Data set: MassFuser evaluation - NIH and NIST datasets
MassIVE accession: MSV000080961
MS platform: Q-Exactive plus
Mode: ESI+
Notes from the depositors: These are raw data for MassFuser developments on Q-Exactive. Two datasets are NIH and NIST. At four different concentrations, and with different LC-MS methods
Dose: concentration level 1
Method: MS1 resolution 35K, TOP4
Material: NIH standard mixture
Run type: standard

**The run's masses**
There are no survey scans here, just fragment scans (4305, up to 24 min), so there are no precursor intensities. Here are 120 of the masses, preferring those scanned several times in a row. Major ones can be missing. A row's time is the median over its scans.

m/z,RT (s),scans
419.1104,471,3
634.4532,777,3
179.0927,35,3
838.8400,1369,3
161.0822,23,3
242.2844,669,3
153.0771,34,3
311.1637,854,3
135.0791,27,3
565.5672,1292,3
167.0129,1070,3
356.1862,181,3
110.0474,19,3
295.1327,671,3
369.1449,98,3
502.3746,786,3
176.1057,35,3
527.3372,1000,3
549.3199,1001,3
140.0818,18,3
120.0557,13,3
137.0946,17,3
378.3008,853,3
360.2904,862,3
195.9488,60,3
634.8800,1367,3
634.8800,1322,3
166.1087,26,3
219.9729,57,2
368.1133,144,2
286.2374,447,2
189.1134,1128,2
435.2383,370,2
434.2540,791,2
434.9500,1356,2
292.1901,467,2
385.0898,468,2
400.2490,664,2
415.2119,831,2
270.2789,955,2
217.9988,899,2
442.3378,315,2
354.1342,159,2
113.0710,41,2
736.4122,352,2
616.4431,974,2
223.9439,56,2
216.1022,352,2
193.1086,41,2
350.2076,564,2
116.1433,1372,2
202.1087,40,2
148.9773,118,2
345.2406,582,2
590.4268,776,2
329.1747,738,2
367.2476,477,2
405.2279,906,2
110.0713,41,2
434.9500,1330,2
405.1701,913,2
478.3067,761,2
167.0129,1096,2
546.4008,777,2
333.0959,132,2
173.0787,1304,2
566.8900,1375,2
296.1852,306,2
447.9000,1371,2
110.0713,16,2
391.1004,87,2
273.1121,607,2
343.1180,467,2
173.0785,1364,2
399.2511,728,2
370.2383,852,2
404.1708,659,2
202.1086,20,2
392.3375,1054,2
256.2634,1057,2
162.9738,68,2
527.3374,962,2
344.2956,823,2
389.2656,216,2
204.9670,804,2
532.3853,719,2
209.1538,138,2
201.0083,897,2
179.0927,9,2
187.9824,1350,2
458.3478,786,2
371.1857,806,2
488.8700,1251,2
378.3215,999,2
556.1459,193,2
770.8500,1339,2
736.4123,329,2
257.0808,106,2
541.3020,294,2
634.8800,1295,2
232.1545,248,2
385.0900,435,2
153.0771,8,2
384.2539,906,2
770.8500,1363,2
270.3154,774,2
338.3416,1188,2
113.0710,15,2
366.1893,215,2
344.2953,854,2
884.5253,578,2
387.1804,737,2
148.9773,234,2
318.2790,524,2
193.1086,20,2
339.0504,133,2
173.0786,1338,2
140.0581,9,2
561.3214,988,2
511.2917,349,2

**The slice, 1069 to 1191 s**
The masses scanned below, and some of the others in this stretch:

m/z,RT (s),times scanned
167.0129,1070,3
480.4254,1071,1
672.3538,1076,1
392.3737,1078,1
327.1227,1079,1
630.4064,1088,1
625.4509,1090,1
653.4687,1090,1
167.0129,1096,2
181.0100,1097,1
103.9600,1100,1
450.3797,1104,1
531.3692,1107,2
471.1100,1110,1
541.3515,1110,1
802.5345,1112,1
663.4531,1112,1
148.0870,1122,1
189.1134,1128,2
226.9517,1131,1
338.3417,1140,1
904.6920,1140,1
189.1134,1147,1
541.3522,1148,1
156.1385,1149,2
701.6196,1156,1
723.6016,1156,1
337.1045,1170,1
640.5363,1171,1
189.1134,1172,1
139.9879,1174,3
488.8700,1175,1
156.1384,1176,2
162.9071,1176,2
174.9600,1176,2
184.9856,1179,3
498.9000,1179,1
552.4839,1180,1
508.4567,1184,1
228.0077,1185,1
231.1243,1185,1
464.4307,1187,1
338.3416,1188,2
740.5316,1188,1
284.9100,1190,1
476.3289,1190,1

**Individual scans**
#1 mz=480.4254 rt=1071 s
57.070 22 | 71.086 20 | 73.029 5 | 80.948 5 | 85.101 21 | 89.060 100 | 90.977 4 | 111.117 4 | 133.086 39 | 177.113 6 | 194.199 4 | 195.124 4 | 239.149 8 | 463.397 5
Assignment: Likely formula C26H54O6 ([M+NH4]+, ion C26H58NO6+). (p = 0.97). Class: Organooxygen compounds.
Structure candidates for C26H54O6 [M+NH4]+, most likely first: 2-[2-[2-[2-(2-hexadecoxyethoxy)ethoxy]ethoxy]ethoxy]ethanol, CCCCCCCCCCCCCCCCOCCOCCOCCOCCOCCO (0.48); other (0.52)
Assigned peaks: 239.149 = C10H23O6+; 85.101 = C6H13+; 73.029 = C3H5O2+; 71.086 = C5H11+; 57.070 = C4H9+

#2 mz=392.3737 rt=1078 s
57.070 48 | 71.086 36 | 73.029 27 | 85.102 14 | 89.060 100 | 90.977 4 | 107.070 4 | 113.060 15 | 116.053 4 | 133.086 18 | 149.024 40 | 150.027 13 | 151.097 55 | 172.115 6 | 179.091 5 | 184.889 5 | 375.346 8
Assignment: Likely formula C22H46O4 ([M+NH4]+, ion C22H50NO4+). (p = 0.92).
Structure candidates for C22H46O4 [M+NH4]+, most likely first: 2-[2-(2-hexadecoxyethoxy)ethoxy]ethanol, CCCCCCCCCCCCCCCCOCCOCCOCCO (0.52); 2-[2-[2-(2-hexyldecoxy)ethoxy]ethoxy]ethanol, CCCCCCCCC(CCCCCC)COCCOCCOCCO (0.04); CC(C)CCCCCCCCCCCCCOCCOCCOCCO (in silico) (0.03); other (0.41)
Assigned peaks: 375.346 = C22H47O4+ (NH3 lost); 151.097 = C6H15O4+; 113.060 = C6H9O2+; 85.102 = C6H13+; 73.029 = C3H5O2+; 71.086 = C5H11+; 57.070 = C4H9+

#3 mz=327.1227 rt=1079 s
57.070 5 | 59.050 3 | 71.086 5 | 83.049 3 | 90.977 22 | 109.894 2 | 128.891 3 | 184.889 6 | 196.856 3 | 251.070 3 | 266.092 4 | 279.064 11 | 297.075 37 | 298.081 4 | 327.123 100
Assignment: Ion formula C19H19O5+; adduct and structure open. This scan alone may not settle the call.

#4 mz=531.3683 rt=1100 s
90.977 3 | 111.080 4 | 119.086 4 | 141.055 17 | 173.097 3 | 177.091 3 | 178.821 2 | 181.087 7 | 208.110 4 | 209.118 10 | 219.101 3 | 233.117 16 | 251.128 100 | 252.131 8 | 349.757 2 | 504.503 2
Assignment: Ion formula probably C32H51O6+. (p = 0.63).
Assigned peaks: 251.128 = C14H19O4+; 233.117 = C14H17O3+; 209.118 = C12H17O3+; 181.087 = C10H13O3+; 141.055 = C7H9O3+; 111.080 = C7H11O+

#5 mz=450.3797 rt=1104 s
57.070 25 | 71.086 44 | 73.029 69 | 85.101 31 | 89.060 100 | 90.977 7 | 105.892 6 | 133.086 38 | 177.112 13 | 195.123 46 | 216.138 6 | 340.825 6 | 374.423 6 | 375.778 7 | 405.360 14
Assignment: Likely formula C24H48O6 ([M+NH4]+, ion C24H52NO6+). (p = 0.98). Class: Carboxylic acids and derivatives.
Structure candidates for C24H48O6 [M+NH4]+, most likely first: CCCCCCCCCCCCCCCOCCOCCOCCOCCOC=O (in silico) (0.20); other (0.80)
Assigned peaks: 195.123 = C8H19O5+; 85.101 = C6H13+; 73.029 = C3H5O2+; 71.086 = C5H11+; 57.070 = C4H9+

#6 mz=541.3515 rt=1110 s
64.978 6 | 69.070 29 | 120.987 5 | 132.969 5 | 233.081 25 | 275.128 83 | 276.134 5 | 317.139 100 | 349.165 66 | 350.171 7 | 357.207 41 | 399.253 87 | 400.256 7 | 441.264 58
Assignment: Likely formula C33H48O6 ([M+H]+, ion C33H49O6+). (p = 0.99).
Structure candidates for C33H48O6 [M+H]+, most likely first: C=C(C)C(CC=C(C)C)CC1(CC=C(C)C)C(=O)C(C(CCC)CC(=O)OC)=C(O)C2=C1OC(C)C(C)C2=O (0.10); C=C(C)C1CC(CC2(CC=C(C)C)C(=O)C(C(CCC)CC(=O)OC)=C3OC(C)C(C)C(=O)C3=C2O)C1(C)C (in silico) (0.05); other (0.85)
Assigned peaks: 441.264 = C27H37O5+; 399.253 = C25H35O4+; 357.207 = C22H29O4+; 349.165 = C19H25O6+; 317.139 = C18H21O5+; 275.128 = C16H19O4+; 233.081 = C13H13O4+; 69.070 = C5H9+

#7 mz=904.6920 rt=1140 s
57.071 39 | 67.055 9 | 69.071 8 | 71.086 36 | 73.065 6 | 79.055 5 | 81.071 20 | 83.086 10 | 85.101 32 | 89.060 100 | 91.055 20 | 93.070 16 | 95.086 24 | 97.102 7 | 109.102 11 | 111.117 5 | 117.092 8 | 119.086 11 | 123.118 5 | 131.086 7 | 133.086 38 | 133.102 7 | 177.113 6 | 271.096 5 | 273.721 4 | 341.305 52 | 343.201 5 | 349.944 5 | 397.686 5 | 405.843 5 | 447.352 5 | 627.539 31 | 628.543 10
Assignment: [M+NH4]+ of C46H94O15; a weak lead is CCCCCCCCCCCCCCCCCCOCCOCCOCCOCCOCCOCCOCCOCCOCCOCCOCCOCCOCCOCCO or something close to it. (p = 0.61).
Assigned peaks: 341.305 = C21H41O3+; 271.096 = C16H15O4+; 177.113 = C8H17O4+; 133.102 = C10H13+; 133.086 = C6H13O3+; 131.086 = C10H11+; 123.118 = C9H15+; 119.086 = C9H11+; 117.092 = C6H13O2+; 111.117 = C8H15+; 109.102 = C8H13+; 97.102 = C7H13+; 95.086 = C7H11+; 93.070 = C7H9+; 91.055 = C7H7+; 89.060 = C4H9O2+; 85.101 = C6H13+; 83.086 = C6H11+; 81.071 = C6H9+; 79.055 = C6H7+; 73.065 = C4H9O+; 71.086 = C5H11+; 69.071 = C5H9+; 67.055 = C5H7+; 57.071 = C4H9+

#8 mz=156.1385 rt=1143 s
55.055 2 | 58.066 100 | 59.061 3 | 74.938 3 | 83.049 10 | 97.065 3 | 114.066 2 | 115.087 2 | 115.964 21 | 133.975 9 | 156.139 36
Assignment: [M+H]+ of C9H17NO; a weak lead is Triacetonamine, CC1(C)CC(=O)CC(C)(C)N1 or something close to it. (p = 0.65). Class: Piperidines.
Structure candidates for C9H17NO [M+H]+, most likely first: Triacetonamine, CC1(C)CC(=O)CC(C)(C)N1 (0.40); 1-ethyl-2,2-dimethylpiperidin-4-one, CCN1CCC(=O)CC1(C)C (0.04); other (0.56)
Assigned peaks: 156.139 = C9H18NO+ precursor; 83.049 = C5H7O+ (C4H11N lost); 58.066 = C3H8N+ (C6H10O lost)

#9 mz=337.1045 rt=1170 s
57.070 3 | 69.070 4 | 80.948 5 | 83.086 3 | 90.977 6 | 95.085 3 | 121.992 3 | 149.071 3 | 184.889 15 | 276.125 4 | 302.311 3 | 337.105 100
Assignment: Small ions: 95.085 C7H11+, 83.086 C6H11+, 69.070 C5H9+, 57.070 C4H9+.

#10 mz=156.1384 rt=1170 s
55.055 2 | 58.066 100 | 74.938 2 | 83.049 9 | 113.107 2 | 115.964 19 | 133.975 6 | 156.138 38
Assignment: [M+H]+ of C9H17NO; a weak lead is Triacetonamine, CC1(C)CC(=O)CC(C)(C)N1 or something close to it. (p = 0.65).
Structure candidates for C9H17NO [M+H]+, most likely first: Triacetonamine, CC1(C)CC(=O)CC(C)(C)N1 (0.41); other (0.59)
Assigned peaks: 156.138 = C9H18NO+ precursor; 83.049 = C5H7O+ (C4H11N lost); 58.066 = C3H8N+ (C6H10O lost)

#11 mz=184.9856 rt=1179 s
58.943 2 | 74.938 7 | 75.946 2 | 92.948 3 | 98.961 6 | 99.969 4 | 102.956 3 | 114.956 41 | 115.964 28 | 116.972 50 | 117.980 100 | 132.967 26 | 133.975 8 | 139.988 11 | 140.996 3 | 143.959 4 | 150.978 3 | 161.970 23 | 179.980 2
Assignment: Reads as inorganic or metal-containing ion. (p = 0.80)

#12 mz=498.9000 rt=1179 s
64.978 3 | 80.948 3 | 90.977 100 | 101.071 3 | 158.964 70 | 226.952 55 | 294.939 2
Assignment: Reads as salt cluster ion. (p = 0.96)

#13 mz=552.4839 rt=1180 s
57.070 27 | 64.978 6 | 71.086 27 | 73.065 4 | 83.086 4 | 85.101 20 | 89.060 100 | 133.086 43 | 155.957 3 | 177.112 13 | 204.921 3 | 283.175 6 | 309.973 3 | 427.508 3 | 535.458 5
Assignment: [M+NH4]+ of C30H62O7; a weak lead is CCCCCCCCCCCCCCCCCCOCCOCCOCCOCCOCCOCCO or something close to it. (p = 0.66). Class: Organooxygen compounds.
Assigned peaks: 535.458 = C30H63O7+ (NH3 lost); 283.175 = C12H27O7+; 85.101 = C6H13+; 73.065 = C4H9O+; 71.086 = C5H11+; 57.070 = C4H9+

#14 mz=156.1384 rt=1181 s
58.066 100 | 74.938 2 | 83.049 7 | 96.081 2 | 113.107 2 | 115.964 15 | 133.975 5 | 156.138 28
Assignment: [M+H]+ of C9H17NO; a weak lead is Triacetonamine, CC1(C)CC(=O)CC(C)(C)N1 or something close to it. (p = 0.65). Class: Piperidines.
Structure candidates for C9H17NO [M+H]+, most likely first: Triacetonamine, CC1(C)CC(=O)CC(C)(C)N1 (0.40); 1-ethyl-2,2-dimethylpiperidin-4-one, CCN1CCC(=O)CC1(C)C (0.04); other (0.56)
Assigned peaks: 156.138 = C9H18NO+ precursor; 83.049 = C5H7O+ (C4H11N lost); 58.066 = C3H8N+ (C6H10O lost)

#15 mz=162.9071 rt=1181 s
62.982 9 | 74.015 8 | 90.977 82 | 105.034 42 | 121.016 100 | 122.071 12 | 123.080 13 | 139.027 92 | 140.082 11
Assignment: Not annotated.

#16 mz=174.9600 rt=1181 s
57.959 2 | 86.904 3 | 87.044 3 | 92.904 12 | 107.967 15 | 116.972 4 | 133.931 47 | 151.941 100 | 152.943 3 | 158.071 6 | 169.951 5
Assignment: Reads as inorganic or metal-containing ion. (p = 0.80)

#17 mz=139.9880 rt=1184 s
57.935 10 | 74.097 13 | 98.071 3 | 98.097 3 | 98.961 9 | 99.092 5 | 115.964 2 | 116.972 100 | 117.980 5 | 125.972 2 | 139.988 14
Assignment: Probably not a sample metabolite as such: nickel adduct ion, NiC4H6N2+. (p = 0.60)

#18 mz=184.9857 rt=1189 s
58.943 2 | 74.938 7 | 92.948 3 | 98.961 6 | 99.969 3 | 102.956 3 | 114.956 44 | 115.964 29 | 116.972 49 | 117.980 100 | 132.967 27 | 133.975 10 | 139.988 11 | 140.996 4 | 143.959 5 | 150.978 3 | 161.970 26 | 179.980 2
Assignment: Reads as inorganic or metal-containing ion. (p = 0.80)

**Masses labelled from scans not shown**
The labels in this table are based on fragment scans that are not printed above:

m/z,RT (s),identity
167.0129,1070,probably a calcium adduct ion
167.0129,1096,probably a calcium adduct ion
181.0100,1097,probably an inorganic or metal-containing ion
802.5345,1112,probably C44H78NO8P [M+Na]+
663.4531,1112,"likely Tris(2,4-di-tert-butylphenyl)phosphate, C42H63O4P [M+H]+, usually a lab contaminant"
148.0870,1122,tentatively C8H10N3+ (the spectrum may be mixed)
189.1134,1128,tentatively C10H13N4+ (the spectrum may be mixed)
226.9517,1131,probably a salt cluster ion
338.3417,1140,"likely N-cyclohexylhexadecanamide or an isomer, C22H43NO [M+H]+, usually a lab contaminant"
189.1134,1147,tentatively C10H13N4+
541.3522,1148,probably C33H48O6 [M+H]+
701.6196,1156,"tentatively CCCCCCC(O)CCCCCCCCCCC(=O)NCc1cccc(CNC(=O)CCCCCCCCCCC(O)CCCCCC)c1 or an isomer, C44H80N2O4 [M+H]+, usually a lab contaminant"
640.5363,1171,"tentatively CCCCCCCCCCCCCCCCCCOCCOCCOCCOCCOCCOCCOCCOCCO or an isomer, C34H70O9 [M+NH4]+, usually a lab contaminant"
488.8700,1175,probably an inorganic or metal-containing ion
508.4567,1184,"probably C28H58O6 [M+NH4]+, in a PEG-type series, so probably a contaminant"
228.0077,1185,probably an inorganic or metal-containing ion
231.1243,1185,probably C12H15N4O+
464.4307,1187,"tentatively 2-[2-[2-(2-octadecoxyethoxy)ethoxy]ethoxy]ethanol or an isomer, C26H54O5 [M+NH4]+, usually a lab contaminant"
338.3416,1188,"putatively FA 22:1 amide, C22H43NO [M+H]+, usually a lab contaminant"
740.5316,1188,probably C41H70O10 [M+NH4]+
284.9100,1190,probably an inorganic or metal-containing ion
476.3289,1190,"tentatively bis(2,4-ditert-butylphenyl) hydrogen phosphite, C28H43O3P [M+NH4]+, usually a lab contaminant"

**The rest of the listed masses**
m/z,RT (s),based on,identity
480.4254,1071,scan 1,probably C26H54O6 [M+NH4]+
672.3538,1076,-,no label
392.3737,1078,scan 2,probably C22H46O4 [M+NH4]+
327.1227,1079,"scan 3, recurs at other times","probably C19H19O5+ (perhaps background, or a peak's tail)"
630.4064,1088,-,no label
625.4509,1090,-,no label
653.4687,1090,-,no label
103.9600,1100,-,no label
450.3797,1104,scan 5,probably C24H48O6 [M+NH4]+
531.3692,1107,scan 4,tentatively C32H51O6+
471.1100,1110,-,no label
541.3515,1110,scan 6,probably C33H48O6 [M+H]+
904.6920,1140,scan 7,"tentatively CCCCCCCCCCCCCCCCCCOCCOCCOCCOCCOCCOCCOCCOCCOCCOCCOCCOCCOCCOCCO or an isomer, C46H94O15 [M+NH4]+, usually a lab contaminant"
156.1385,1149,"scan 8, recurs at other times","tentatively Triacetonamine or an isomer, C9H17NO [M+H]+, usually a lab contaminant (perhaps background, or a peak's tail)"
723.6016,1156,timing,"probably [M+Na]+ of the molecule that gives 701.6196 (C44H80N2O4), usually a lab contaminant"
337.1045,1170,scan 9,no label
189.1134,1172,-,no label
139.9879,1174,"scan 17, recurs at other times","probably a nickel adduct ion (perhaps background, or a peak's tail)"
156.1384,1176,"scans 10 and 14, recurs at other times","tentatively Triacetonamine or an isomer, C9H17NO [M+H]+, usually a lab contaminant (perhaps background, or a peak's tail)"
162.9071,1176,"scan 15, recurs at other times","no label (perhaps background, or a peak's tail)"
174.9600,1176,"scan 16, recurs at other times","probably an inorganic or metal-containing ion (perhaps background, or a peak's tail)"
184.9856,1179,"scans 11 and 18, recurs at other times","probably an inorganic or metal-containing ion (perhaps background, or a peak's tail)"
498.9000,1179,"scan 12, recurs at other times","probably a salt cluster ion (perhaps background, or a peak's tail)"
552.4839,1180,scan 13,"tentatively CCCCCCCCCCCCCCCCCCOCCOCCOCCOCCOCCOCCO or an isomer, C30H62O7 [M+NH4]+, usually a lab contaminant"

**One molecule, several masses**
- At 1156 s, 2 masses probably come from one molecule, tentatively CCCCCCC(O)CCCCCCCCCCC(=O)NCc1cccc(CNC(=O)CCCCCCCCCCC(O)CCCCCC)c1 or an isomer (C44H80N2O4), usually a lab contaminant: 701.6196 [M+H]+ and 723.6016 [M+Na]+.